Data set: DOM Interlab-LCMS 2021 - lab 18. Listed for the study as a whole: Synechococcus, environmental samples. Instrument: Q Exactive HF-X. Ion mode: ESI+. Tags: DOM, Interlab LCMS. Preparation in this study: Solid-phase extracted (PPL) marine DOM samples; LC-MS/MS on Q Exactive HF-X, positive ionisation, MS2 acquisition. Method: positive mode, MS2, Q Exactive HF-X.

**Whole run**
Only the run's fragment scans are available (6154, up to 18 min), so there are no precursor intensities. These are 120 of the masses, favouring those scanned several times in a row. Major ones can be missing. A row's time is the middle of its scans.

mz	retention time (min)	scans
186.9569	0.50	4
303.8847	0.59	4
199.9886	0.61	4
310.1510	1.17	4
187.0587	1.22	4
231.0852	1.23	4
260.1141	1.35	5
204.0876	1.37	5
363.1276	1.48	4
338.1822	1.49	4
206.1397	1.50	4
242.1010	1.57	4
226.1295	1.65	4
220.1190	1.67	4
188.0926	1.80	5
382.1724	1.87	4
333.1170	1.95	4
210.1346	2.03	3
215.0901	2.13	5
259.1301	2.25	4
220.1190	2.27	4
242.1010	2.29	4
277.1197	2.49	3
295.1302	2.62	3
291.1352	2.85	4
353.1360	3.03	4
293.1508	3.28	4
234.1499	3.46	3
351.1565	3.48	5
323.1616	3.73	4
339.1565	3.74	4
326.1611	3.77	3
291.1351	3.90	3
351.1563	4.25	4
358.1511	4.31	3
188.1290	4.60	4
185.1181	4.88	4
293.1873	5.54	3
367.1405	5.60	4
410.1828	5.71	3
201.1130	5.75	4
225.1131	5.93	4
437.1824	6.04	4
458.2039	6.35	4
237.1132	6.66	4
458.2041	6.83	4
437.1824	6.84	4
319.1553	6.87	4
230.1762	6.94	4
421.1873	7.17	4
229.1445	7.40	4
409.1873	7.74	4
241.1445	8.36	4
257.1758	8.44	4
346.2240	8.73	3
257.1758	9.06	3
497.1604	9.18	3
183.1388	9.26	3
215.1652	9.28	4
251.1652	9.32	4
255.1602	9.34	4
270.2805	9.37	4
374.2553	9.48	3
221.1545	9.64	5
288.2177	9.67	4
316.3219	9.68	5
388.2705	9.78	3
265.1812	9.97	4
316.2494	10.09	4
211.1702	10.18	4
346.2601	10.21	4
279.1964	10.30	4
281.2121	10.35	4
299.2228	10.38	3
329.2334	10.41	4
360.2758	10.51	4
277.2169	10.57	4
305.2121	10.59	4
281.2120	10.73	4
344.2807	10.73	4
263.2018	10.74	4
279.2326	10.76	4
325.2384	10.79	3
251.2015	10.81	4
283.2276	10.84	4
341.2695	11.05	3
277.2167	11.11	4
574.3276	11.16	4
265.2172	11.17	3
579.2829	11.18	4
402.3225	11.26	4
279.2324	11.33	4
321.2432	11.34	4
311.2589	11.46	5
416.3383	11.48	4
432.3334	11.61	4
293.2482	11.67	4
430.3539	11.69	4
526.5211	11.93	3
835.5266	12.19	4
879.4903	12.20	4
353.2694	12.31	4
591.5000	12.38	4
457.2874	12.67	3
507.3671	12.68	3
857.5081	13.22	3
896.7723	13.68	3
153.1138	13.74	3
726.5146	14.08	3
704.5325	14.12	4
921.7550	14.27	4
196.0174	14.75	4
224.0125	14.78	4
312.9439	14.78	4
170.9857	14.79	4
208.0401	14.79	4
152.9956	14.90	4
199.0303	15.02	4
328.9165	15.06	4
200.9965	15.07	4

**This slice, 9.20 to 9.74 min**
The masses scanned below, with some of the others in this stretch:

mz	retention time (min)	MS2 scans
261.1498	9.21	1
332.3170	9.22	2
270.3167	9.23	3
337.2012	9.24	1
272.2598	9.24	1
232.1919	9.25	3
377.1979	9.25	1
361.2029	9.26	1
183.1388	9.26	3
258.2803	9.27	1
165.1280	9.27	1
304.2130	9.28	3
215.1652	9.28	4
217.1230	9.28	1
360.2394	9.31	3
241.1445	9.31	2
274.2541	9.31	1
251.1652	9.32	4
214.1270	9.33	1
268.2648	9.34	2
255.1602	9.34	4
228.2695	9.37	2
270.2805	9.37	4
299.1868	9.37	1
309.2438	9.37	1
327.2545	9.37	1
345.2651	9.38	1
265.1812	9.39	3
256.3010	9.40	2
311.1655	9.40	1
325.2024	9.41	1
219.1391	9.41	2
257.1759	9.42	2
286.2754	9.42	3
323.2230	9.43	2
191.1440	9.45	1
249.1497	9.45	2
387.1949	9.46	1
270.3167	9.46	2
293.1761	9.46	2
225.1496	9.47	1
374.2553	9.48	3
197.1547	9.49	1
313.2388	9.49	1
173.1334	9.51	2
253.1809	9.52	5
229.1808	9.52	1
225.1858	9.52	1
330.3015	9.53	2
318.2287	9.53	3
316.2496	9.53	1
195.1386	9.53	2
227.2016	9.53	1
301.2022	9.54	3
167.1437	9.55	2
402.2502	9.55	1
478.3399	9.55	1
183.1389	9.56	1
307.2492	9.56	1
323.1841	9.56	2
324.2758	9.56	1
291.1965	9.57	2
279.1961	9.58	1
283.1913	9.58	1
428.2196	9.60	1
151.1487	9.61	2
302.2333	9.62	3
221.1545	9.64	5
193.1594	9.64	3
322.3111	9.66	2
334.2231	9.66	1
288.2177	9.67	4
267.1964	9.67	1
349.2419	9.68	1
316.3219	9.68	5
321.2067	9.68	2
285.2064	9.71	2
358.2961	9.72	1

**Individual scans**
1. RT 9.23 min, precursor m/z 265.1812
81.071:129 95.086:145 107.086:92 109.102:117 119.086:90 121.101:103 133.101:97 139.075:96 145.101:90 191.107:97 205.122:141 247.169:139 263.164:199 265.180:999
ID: Composition C16H25O3+; not identified further.
Assigned peaks: 265.180: C16H25O3+ precursor | 247.169: C16H23O2+ (H2O lost) | 205.122: C13H17O2+ (C3H8O lost) | 191.107: C12H15O2+ (C4H10O lost) | 145.101: C11H13+ | 139.075: C8H11O2+ | 133.101: C10H13+ | 119.086: C9H11+ | 109.102: C8H13+ | 107.086: C8H11+ | 95.086: C7H11+ | 81.071: C6H9+

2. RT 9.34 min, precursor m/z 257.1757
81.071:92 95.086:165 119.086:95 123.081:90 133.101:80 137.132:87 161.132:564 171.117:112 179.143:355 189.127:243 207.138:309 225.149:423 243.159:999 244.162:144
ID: Composition C14H25O4+; not identified further.
Assigned peaks: 243.159: C13H23O4+ (CH2 lost) | 225.149: C13H21O3+ (CH4O lost) | 207.138: C13H19O2+ | 189.127: C13H17O+ | 179.143: C12H19O+ (C2H6O3 lost) | 171.117: C13H15+ | 161.132: C12H17+ | 137.132: C10H17+ | 133.101: C10H13+ | 123.081: C8H11O+ | 119.086: C9H11+ | 95.086: C7H11+ | 81.071: C6H9+

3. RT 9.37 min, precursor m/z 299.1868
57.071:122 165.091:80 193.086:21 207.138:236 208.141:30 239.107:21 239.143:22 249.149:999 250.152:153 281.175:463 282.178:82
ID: C16H27O5+; most likely C16H26O5 as [M+H]+. No structure assigned.
Assigned peaks: 281.175: C16H25O4+ (H2O lost) | 249.149: C15H21O3+ | 207.138: C13H19O2+ (C3H8O3 lost) | 165.091: C10H13O2+ | 57.071: C4H9+

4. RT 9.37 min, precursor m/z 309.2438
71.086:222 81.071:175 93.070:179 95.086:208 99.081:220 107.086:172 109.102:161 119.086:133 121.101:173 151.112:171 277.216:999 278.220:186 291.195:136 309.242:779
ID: Composition C19H33O3+; not identified further.
Assigned peaks: 309.242: C19H33O3+ precursor | 277.216: C18H29O2+ (CH4O lost) | 151.112: C10H15O+ | 119.086: C9H11+ | 109.102: C8H13+ | 107.086: C8H11+ | 99.081: C6H11O+ | 95.086: C7H11+ | 93.070: C7H9+ | 81.071: C6H9+ | 71.086: C5H11+

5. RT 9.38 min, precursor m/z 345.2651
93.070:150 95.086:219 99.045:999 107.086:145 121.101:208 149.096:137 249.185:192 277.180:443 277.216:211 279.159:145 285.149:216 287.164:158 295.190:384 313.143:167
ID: Ion formula probably C19H37O5+.
Assigned peaks: 277.216: C18H29O2+ | 249.185: C16H25O2+ | 149.096: C10H13O+ | 107.086: C8H11+ | 99.045: C5H7O2+ | 95.086: C7H11+ | 93.070: C7H9+

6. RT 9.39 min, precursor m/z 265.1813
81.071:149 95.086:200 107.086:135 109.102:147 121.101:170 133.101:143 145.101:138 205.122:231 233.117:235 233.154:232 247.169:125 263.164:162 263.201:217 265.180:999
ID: C16H25O3+; most likely C16H24O3 as [M+H]+. No structure assigned.
Assigned peaks: 265.180: C16H25O3+ precursor | 247.169: C16H23O2+ (H2O lost) | 233.154: C15H21O2+ (CH4O lost) | 205.122: C13H17O2+ (C3H8O lost) | 145.101: C11H13+ | 133.101: C10H13+ | 109.102: C8H13+ | 107.086: C8H11+ | 95.086: C7H11+ | 81.071: C6H9+

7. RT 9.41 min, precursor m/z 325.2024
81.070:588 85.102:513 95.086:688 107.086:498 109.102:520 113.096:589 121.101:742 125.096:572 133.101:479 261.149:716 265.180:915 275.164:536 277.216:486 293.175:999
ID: C18H29O5+; most likely C18H28O5 as [M+H]+. No structure assigned.
Assigned peaks: 293.175: C17H25O4+ (CH4O lost) | 275.164: C17H23O3+ | 265.180: C16H25O3+ (C2H4O2 lost) | 261.149: C16H21O3+ | 133.101: C10H13+ | 125.096: C8H13O+ | 113.096: C7H13O+ | 109.102: C8H13+ | 107.086: C8H11+ | 95.086: C7H11+ | 85.102: C6H13+ | 81.070: C6H9+

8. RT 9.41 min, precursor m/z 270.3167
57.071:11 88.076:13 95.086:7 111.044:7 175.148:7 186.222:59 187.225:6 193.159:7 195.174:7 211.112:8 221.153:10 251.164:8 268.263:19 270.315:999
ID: Composition C18H40N+; not identified further.

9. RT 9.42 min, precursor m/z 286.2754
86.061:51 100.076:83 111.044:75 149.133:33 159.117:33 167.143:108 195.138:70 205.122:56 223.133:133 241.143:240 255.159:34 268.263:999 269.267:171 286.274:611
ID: C17H36NO2+; most likely C17H35NO2 as [M+H]+. No structure assigned.
Assigned peaks: 286.274: C17H36NO2+ precursor | 268.263: C17H34NO+ (H2O lost) | 100.076: C5H10NO+ | 86.061: C4H8NO+

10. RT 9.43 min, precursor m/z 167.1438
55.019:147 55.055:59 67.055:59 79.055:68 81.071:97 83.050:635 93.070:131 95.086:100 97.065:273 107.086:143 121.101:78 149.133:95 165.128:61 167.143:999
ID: Composition C11H19O+; not identified further.
Assigned peaks: 167.143: C11H19O+ precursor | 149.133: C11H17+ (H2O lost) | 107.086: C8H11+ (C3H8O lost) | 97.065: C6H9O+ (C5H10 lost) | 95.086: C7H11+ (C4H8O lost) | 93.070: C7H9+ (C4H10O lost) | 83.050: C5H7O+ (C6H12 lost) | 81.071: C6H9+ (C5H10O lost) | 79.055: C6H7+ (C5H12O lost) | 67.055: C5H7+ | 55.055: C4H7+ | 55.019: C3H3O+

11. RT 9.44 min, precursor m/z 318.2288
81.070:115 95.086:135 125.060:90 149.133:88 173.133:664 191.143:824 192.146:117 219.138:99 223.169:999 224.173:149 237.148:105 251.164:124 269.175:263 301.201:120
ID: Composition C16H32NO5+; not identified further.
Assigned peaks: 301.201: C16H29O5+ (NH3 lost) | 269.175: C15H25O4+ | 251.164: C15H23O3+ | 237.148: C14H21O3+ | 223.169: C14H23O2+ | 219.138: C14H19O2+ | 191.143: C13H19O+ | 173.133: C13H17+ | 149.133: C11H17+ | 125.060: C7H9O2+ | 95.086: C7H11+ | 81.070: C6H9+

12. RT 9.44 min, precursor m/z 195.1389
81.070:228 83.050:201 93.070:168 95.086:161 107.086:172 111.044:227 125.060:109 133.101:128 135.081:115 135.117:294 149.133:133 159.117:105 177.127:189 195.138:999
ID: Composition C12H19O2+; not identified further. May be an in-source fragment.
Assigned peaks: 195.138: C12H19O2+ precursor | 177.127: C12H17O+ (H2O lost) | 159.117: C12H15+ (2 H2O lost) | 149.133: C11H17+ (CH2O2 lost) | 135.117: C10H15+ (C2H4O2 lost) | 135.081: C9H11O+ (C3H8O lost) | 133.101: C10H13+ (C2H6O2 lost) | 125.060: C7H9O2+ (C5H10 lost) | 111.044: C6H7O2+ (C6H12 lost) | 107.086: C8H11+ (C4H8O2 lost) | 95.086: C7H11+ | 93.070: C7H9+ | 83.050: C5H7O+ | 81.070: C6H9+

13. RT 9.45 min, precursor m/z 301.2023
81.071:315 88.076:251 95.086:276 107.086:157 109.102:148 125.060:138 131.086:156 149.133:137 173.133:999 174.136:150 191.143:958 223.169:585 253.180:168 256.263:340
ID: C16H29O5+; most likely C16H28O5 as [M+H]+. No structure assigned.
Assigned peaks: 253.180: C15H25O3+ (CH4O2 lost) | 223.169: C14H23O2+ (C2H6O3 lost) | 191.143: C13H19O+ | 173.133: C13H17+ | 149.133: C11H17+ | 131.086: C10H11+ | 125.060: C7H9O2+ | 109.102: C8H13+ | 107.086: C8H11+ | 95.086: C7H11+ | 81.071: C6H9+

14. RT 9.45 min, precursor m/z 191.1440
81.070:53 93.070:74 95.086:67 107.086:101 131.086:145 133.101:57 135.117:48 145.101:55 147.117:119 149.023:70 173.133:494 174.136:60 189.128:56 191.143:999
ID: Composition C13H19O+; not identified further.
Assigned peaks: 191.143: C13H19O+ precursor | 173.133: C13H17+ (H2O lost) | 147.117: C11H15+ (C2H4O lost) | 145.101: C11H13+ (C2H6O lost) | 135.117: C10H15+ (C3H4O lost) | 133.101: C10H13+ (C3H6O lost) | 131.086: C10H11+ (C3H8O lost) | 107.086: C8H11+ (C5H8O lost) | 95.086: C7H11+ (C6H8O lost) | 93.070: C7H9+ (C6H10O lost) | 81.070: C6H9+

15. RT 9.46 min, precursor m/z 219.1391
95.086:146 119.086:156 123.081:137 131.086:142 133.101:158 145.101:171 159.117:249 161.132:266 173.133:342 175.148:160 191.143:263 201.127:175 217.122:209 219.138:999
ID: Composition C14H19O2+; not identified further.
Assigned peaks: 219.138: C14H19O2+ precursor | 201.127: C14H17O+ (H2O lost) | 191.143: C13H19O+ (CO lost) | 175.148: C13H19+ (CO2 lost) | 173.133: C13H17+ (CH2O2 lost) | 161.132: C12H17+ (C2H2O2 lost) | 159.117: C12H15+ (C2H4O2 lost) | 145.101: C11H13+ (C3H6O2 lost) | 133.101: C10H13+ (C4H6O2 lost) | 131.086: C10H11+ (C4H8O2 lost) | 123.081: C8H11O+ (C6H8O lost) | 119.086: C9H11+ | 95.086: C7H11+

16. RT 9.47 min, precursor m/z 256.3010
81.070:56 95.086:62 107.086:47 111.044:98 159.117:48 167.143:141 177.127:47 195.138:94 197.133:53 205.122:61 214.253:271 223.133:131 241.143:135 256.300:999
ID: Composition C17H38N+; not identified further.

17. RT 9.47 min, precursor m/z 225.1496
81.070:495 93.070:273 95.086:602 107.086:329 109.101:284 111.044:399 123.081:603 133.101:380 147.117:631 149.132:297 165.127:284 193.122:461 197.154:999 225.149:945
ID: Composition C13H21O3+; not identified further.
Assigned peaks: 225.149: C13H21O3+ precursor | 197.154: C12H21O2+ (CO lost) | 193.122: C12H17O2+ (CH4O lost) | 165.127: C11H17O+ (C2H4O2 lost) | 149.132: C11H17+ (C2H4O3 lost) | 147.117: C11H15+ (C2H6O3 lost) | 133.101: C10H13+ (C3H8O3 lost) | 123.081: C8H11O+ | 111.044: C6H7O2+ | 109.101: C8H13+ | 107.086: C8H11+ | 95.086: C7H11+ | 93.070: C7H9+ | 81.070: C6H9+

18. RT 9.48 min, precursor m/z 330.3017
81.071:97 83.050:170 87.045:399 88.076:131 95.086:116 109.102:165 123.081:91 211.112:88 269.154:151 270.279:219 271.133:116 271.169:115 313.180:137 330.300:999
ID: Ion formula probably C19H40NO3+.
Assigned peaks: 330.300: C19H40NO3+ precursor | 270.279: C17H36NO+ (C2H4O2 lost) | 123.081: C8H11O+ | 109.102: C8H13+ | 95.086: C7H11+ | 88.076: C4H10NO+ | 87.045: C4H7O2+ | 83.050: C5H7O+ | 81.071: C6H9+

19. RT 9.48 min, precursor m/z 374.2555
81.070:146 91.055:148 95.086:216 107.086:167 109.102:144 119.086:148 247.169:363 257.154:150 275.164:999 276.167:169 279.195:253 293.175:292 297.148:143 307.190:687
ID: Ion formula probably C19H36NO6+.
Assigned peaks: 307.190: C18H27O4+ | 293.175: C17H25O4+ | 279.195: C17H27O3+ | 275.164: C17H23O3+ | 257.154: C17H21O2+ | 247.169: C16H23O2+ | 119.086: C9H11+ | 109.102: C8H13+ | 107.086: C8H11+ | 95.086: C7H11+ | 91.055: C7H7+ | 81.070: C6H9+

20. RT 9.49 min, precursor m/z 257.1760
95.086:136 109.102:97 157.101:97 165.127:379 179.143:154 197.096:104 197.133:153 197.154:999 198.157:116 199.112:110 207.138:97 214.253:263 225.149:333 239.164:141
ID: C14H25O4+; most likely C14H24O4 as [M+H]+. No structure assigned.
Assigned peaks: 239.164: C14H23O3+ (H2O lost) | 225.149: C13H21O3+ (CH4O lost) | 207.138: C13H19O2+ | 197.154: C12H21O2+ (C2H4O2 lost) | 179.143: C12H19O+ (C2H6O3 lost) | 165.127: C11H17O+ (C3H8O3 lost) | 157.101: C12H13+ | 109.102: C8H13+ | 95.086: C7H11+

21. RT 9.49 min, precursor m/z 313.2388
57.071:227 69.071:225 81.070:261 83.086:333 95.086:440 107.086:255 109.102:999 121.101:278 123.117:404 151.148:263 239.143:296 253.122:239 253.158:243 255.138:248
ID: C18H33O4+; most likely C18H32O4 as [M+H]+. No structure assigned.
Assigned peaks: 151.148: C11H19+ | 123.117: C9H15+ | 109.102: C8H13+ | 107.086: C8H11+ | 95.086: C7H11+ | 83.086: C6H11+ | 81.070: C6H9+ | 69.071: C5H9+ | 57.071: C4H9+

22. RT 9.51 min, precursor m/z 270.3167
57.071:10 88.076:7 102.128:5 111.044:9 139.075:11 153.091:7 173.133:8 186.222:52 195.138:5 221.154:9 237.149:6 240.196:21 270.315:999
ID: Composition C18H40N+; not identified further.

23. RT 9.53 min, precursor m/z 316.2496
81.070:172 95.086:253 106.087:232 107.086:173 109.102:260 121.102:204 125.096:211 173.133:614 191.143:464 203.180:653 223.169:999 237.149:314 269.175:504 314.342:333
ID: Ion formula probably C17H34NO4+.
Assigned peaks: 223.169: C14H23O2+ | 203.180: C15H23+ | 173.133: C13H17+ | 125.096: C8H13O+ | 109.102: C8H13+ | 107.086: C8H11+ | 95.086: C7H11+ | 81.070: C6H9+

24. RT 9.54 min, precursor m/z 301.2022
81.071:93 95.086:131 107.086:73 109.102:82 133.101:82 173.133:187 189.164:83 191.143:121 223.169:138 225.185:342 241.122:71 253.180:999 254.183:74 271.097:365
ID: Ion formula probably C16H29O5+.
Assigned peaks: 253.180: C15H25O3+ (CH4O2 lost) | 225.185: C14H25O2+ (C2H4O3 lost) | 223.169: C14H23O2+ (C2H6O3 lost) | 191.143: C13H19O+ | 189.164: C14H21+ | 173.133: C13H17+ | 133.101: C10H13+ | 109.102: C8H13+ | 107.086: C8H11+ | 95.086: C7H11+ | 81.071: C6H9+

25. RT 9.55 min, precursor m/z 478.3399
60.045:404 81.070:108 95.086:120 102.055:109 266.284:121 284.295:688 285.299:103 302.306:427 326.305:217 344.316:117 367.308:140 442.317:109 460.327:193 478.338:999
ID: C24H48NO8+; most likely C24H47NO8 as [M+H]+. No structure assigned.
Assigned peaks: 478.338: C24H48NO8+ precursor | 460.327: C24H46NO7+ (H2O lost) | 442.317: C24H44NO6+ (2 H2O lost) | 344.316: C20H42NO3+ | 326.305: C20H40NO2+ | 302.306: C18H40NO2+ | 284.295: C18H38NO+ | 266.284: C18H36N+ | 102.055: C4H8NO2+ | 95.086: C7H11+ | 81.070: C6H9+ | 60.045: C2H6NO+

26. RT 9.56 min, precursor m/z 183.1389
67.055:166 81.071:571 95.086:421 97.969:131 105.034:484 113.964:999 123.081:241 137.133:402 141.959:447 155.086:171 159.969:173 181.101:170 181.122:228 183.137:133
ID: Composition C11H19O2+; not identified further. May be an in-source fragment.

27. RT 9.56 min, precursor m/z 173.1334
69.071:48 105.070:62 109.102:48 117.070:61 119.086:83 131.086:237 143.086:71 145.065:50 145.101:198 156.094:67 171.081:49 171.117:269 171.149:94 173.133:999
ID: Composition C13H17+; not identified further.
Assigned peaks: 173.133: C13H17+ precursor | 145.101: C11H13+ (C2H4 lost) | 143.086: C11H11+ (C2H6 lost) | 131.086: C10H11+ (C3H6 lost) | 119.086: C9H11+ (C4H6 lost) | 117.070: C9H9+ (C4H8 lost) | 109.102: C8H13+ (C5H4 lost) | 105.070: C8H9+ (C5H8 lost) | 69.071: C5H9+

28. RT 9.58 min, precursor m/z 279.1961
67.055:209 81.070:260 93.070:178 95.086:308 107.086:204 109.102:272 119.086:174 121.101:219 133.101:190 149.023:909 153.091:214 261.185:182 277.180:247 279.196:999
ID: Ion formula probably C17H27O3+. A better scan would help confirm this.
Assigned peaks: 279.196: C17H27O3+ precursor | 261.185: C17H25O2+ (H2O lost) | 153.091: C9H13O2+ | 133.101: C10H13+ | 119.086: C9H11+ | 109.102: C8H13+ | 107.086: C8H11+ | 95.086: C7H11+ | 93.070: C7H9+ | 81.070: C6H9+ | 67.055: C5H7+

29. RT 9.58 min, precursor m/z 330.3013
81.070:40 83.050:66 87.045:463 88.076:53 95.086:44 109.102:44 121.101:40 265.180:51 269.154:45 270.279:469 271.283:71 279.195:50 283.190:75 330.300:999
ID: Composition C19H40NO3+; not identified further. A better scan would help confirm this.
Ranked candidates for C19H39NO3 [M+H]+: CCCCCCCCCCCCCN(CCO)CCOC(C)=O (in silico): 0.12 | something else: 0.88
Assigned peaks: 330.300: C19H40NO3+ precursor | 270.279: C17H36NO+ (C2H4O2 lost) | 109.102: C8H13+ | 95.086: C7H11+ | 88.076: C4H10NO+ | 87.045: C4H7O2+ | 83.050: C5H7O+ | 81.070: C6H9+

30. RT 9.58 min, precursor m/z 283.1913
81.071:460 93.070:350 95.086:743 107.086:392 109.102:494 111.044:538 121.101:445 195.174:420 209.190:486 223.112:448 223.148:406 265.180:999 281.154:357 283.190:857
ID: Composition C16H27O4+; not identified further.
Assigned peaks: 283.190: C16H27O4+ precursor | 265.180: C16H25O3+ (H2O lost) | 209.190: C14H25O+ (C2H2O3 lost) | 195.174: C13H23O+ (C3H4O3 lost) | 111.044: C6H7O2+ | 109.102: C8H13+ | 107.086: C8H11+ | 95.086: C7H11+ | 93.070: C7H9+ | 81.071: C6H9+

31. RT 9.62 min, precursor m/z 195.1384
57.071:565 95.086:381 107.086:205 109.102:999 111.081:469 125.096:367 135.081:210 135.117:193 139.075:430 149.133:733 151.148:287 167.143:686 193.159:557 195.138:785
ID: Composition C12H19O2+; not identified further.
Assigned peaks: 195.138: C12H19O2+ precursor | 167.143: C11H19O+ (CO lost) | 151.148: C11H19+ (CO2 lost) | 149.133: C11H17+ (CH2O2 lost) | 139.075: C8H11O2+ (C4H8 lost) | 135.117: C10H15+ (C2H4O2 lost) | 135.081: C9H11O+ (C3H8O lost) | 125.096: C8H13O+ (C4H6O lost) | 111.081: C7H11O+ (C5H8O lost) | 109.102: C8H13+ (C4H6O2 lost) | 107.086: C8H11+ (C4H8O2 lost) | 95.086: C7H11+ | 57.071: C4H9+

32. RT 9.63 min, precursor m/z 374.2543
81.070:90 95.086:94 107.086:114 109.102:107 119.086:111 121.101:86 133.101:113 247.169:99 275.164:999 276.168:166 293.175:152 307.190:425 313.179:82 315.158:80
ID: C19H36NO6+; most likely C19H32O6 as [M+NH4]+. No structure assigned.
Assigned peaks: 307.190: C18H27O4+ | 293.175: C17H25O4+ | 275.164: C17H23O3+ | 247.169: C16H23O2+ | 133.101: C10H13+ | 119.086: C9H11+ | 109.102: C8H13+ | 107.086: C8H11+ | 95.086: C7H11+ | 81.070: C6H9+

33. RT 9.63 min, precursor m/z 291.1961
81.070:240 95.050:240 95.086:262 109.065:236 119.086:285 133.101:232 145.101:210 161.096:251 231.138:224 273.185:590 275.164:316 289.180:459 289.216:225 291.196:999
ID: Composition C18H27O3+; not identified further.
Assigned peaks: 291.196: C18H27O3+ precursor | 275.164: C17H23O3+ (CH4 lost) | 273.185: C18H25O2+ (H2O lost) | 231.138: C15H19O2+ (C3H8O lost) | 161.096: C11H13O+ | 145.101: C11H13+ | 133.101: C10H13+ | 119.086: C9H11+ | 109.065: C7H9O+ | 95.086: C7H11+ | 95.050: C6H7O+ | 81.070: C6H9+

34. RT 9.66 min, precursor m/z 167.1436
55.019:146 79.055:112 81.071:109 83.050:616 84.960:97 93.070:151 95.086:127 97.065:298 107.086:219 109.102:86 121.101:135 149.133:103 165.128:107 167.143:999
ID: Composition C11H19O+; not identified further.
Assigned peaks: 167.143: C11H19O+ precursor | 149.133: C11H17+ (H2O lost) | 109.102: C8H13+ (C3H6O lost) | 107.086: C8H11+ (C3H8O lost) | 97.065: C6H9O+ (C5H10 lost) | 95.086: C7H11+ (C4H8O lost) | 93.070: C7H9+ (C4H10O lost) | 83.050: C5H7O+ (C6H12 lost) | 81.071: C6H9+ (C5H10O lost) | 79.055: C6H7+ (C5H12O lost) | 55.019: C3H3O+

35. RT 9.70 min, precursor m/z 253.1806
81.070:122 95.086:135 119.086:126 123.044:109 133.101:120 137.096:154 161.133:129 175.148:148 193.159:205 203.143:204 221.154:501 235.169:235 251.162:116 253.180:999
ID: Composition C15H25O3+; not identified further.
Assigned peaks: 253.180: C15H25O3+ precursor | 235.169: C15H23O2+ (H2O lost) | 221.154: C14H21O2+ (CH4O lost) | 203.143: C14H19O+ | 193.159: C13H21O+ (C2H4O2 lost) | 175.148: C13H19+ (C2H6O3 lost) | 161.133: C12H17+ (C3H8O3 lost) | 137.096: C9H13O+ | 133.101: C10H13+ | 123.044: C7H7O2+ | 119.086: C9H11+ | 95.086: C7H11+ | 81.070: C6H9+

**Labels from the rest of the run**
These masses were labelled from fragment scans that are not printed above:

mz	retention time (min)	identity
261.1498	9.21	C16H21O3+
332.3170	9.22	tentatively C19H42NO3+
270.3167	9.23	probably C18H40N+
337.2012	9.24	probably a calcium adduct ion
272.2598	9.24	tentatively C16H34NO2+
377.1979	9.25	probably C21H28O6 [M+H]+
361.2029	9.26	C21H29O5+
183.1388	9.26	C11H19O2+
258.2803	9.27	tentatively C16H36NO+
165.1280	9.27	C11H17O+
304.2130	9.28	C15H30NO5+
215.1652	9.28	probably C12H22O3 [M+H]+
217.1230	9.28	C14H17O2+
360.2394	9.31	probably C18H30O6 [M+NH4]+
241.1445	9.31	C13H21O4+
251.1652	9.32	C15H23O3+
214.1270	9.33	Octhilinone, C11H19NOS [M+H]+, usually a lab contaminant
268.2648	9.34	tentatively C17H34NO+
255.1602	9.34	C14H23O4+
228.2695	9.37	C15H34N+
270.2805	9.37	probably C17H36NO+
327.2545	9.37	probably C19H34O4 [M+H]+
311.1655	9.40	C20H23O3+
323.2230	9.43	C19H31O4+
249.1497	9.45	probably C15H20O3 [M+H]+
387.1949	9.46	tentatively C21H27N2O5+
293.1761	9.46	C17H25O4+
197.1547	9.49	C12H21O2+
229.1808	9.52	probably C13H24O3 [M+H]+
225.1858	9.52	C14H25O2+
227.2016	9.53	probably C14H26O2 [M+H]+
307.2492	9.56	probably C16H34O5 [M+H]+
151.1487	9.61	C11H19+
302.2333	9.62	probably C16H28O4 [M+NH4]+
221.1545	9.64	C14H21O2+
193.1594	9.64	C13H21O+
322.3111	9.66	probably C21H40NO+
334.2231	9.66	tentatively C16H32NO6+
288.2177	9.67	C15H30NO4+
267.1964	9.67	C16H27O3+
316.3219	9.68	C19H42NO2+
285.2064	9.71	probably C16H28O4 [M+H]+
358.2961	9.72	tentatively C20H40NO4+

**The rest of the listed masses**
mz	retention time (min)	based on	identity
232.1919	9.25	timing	probably [M+NH4]+ of the molecule that gives 215.1652 (C12H22O3)
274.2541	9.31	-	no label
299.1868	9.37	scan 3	probably C16H26O5 [M+H]+
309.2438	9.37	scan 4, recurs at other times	C19H33O3+ (perhaps background, or a peak's tail)
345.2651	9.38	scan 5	tentatively C19H37O5+
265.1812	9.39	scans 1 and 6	probably C16H24O3 [M+H]+
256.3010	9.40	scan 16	probably C17H38N+
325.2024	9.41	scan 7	probably C18H28O5 [M+H]+
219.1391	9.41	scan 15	C14H19O2+
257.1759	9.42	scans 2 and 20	probably C14H24O4 [M+H]+
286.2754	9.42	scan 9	probably C17H35NO2 [M+H]+
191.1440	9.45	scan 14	C13H19O+
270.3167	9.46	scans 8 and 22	probably C18H40N+
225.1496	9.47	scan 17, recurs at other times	C13H21O3+ (perhaps background, or a peak's tail)
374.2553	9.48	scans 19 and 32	probably C19H32O6 [M+NH4]+
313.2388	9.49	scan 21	probably C18H32O4 [M+H]+
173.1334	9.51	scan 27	C13H17+
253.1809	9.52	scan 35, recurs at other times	C15H25O3+ (perhaps background, or a peak's tail)
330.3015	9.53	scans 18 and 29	tentatively C19H40NO3+
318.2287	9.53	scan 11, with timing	probably [M+NH4]+ of the molecule that gives 301.2022 (C16H28O5)
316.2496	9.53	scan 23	tentatively C17H34NO4+
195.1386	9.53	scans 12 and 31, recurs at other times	C12H19O2+ (perhaps background, or a peak's tail)
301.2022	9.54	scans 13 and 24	probably C16H28O5 [M+H]+
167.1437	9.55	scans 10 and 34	C11H19O+
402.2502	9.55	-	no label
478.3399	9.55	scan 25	probably C24H47NO8 [M+H]+
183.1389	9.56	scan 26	probably C11H19O2+
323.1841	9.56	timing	probably [M+Na]+ of the molecule that gives 301.2022 (C16H28O5)
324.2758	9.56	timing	probably [M+NH4]+ of the molecule that gives 307.2492 (C16H34O5)
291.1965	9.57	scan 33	C18H27O3+
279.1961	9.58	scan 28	tentatively C17H27O3+
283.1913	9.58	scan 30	C16H27O4+
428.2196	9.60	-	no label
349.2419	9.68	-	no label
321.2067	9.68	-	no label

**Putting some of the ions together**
- At 9.28 min, 2 masses probably come from one molecule, C12H22O3: 215.1652 [M+H]+ and 232.1919 [M+NH4]+.
- At 9.54 min, 3 masses probably come from one molecule, C16H28O5: 301.2022 [M+H]+, 323.1841 [M+Na]+ and 318.2287 [M+NH4]+.
- At 9.56 min, 2 masses probably come from one molecule, C16H34O5: 307.2492 [M+H]+ and 324.2758 [M+NH4]+.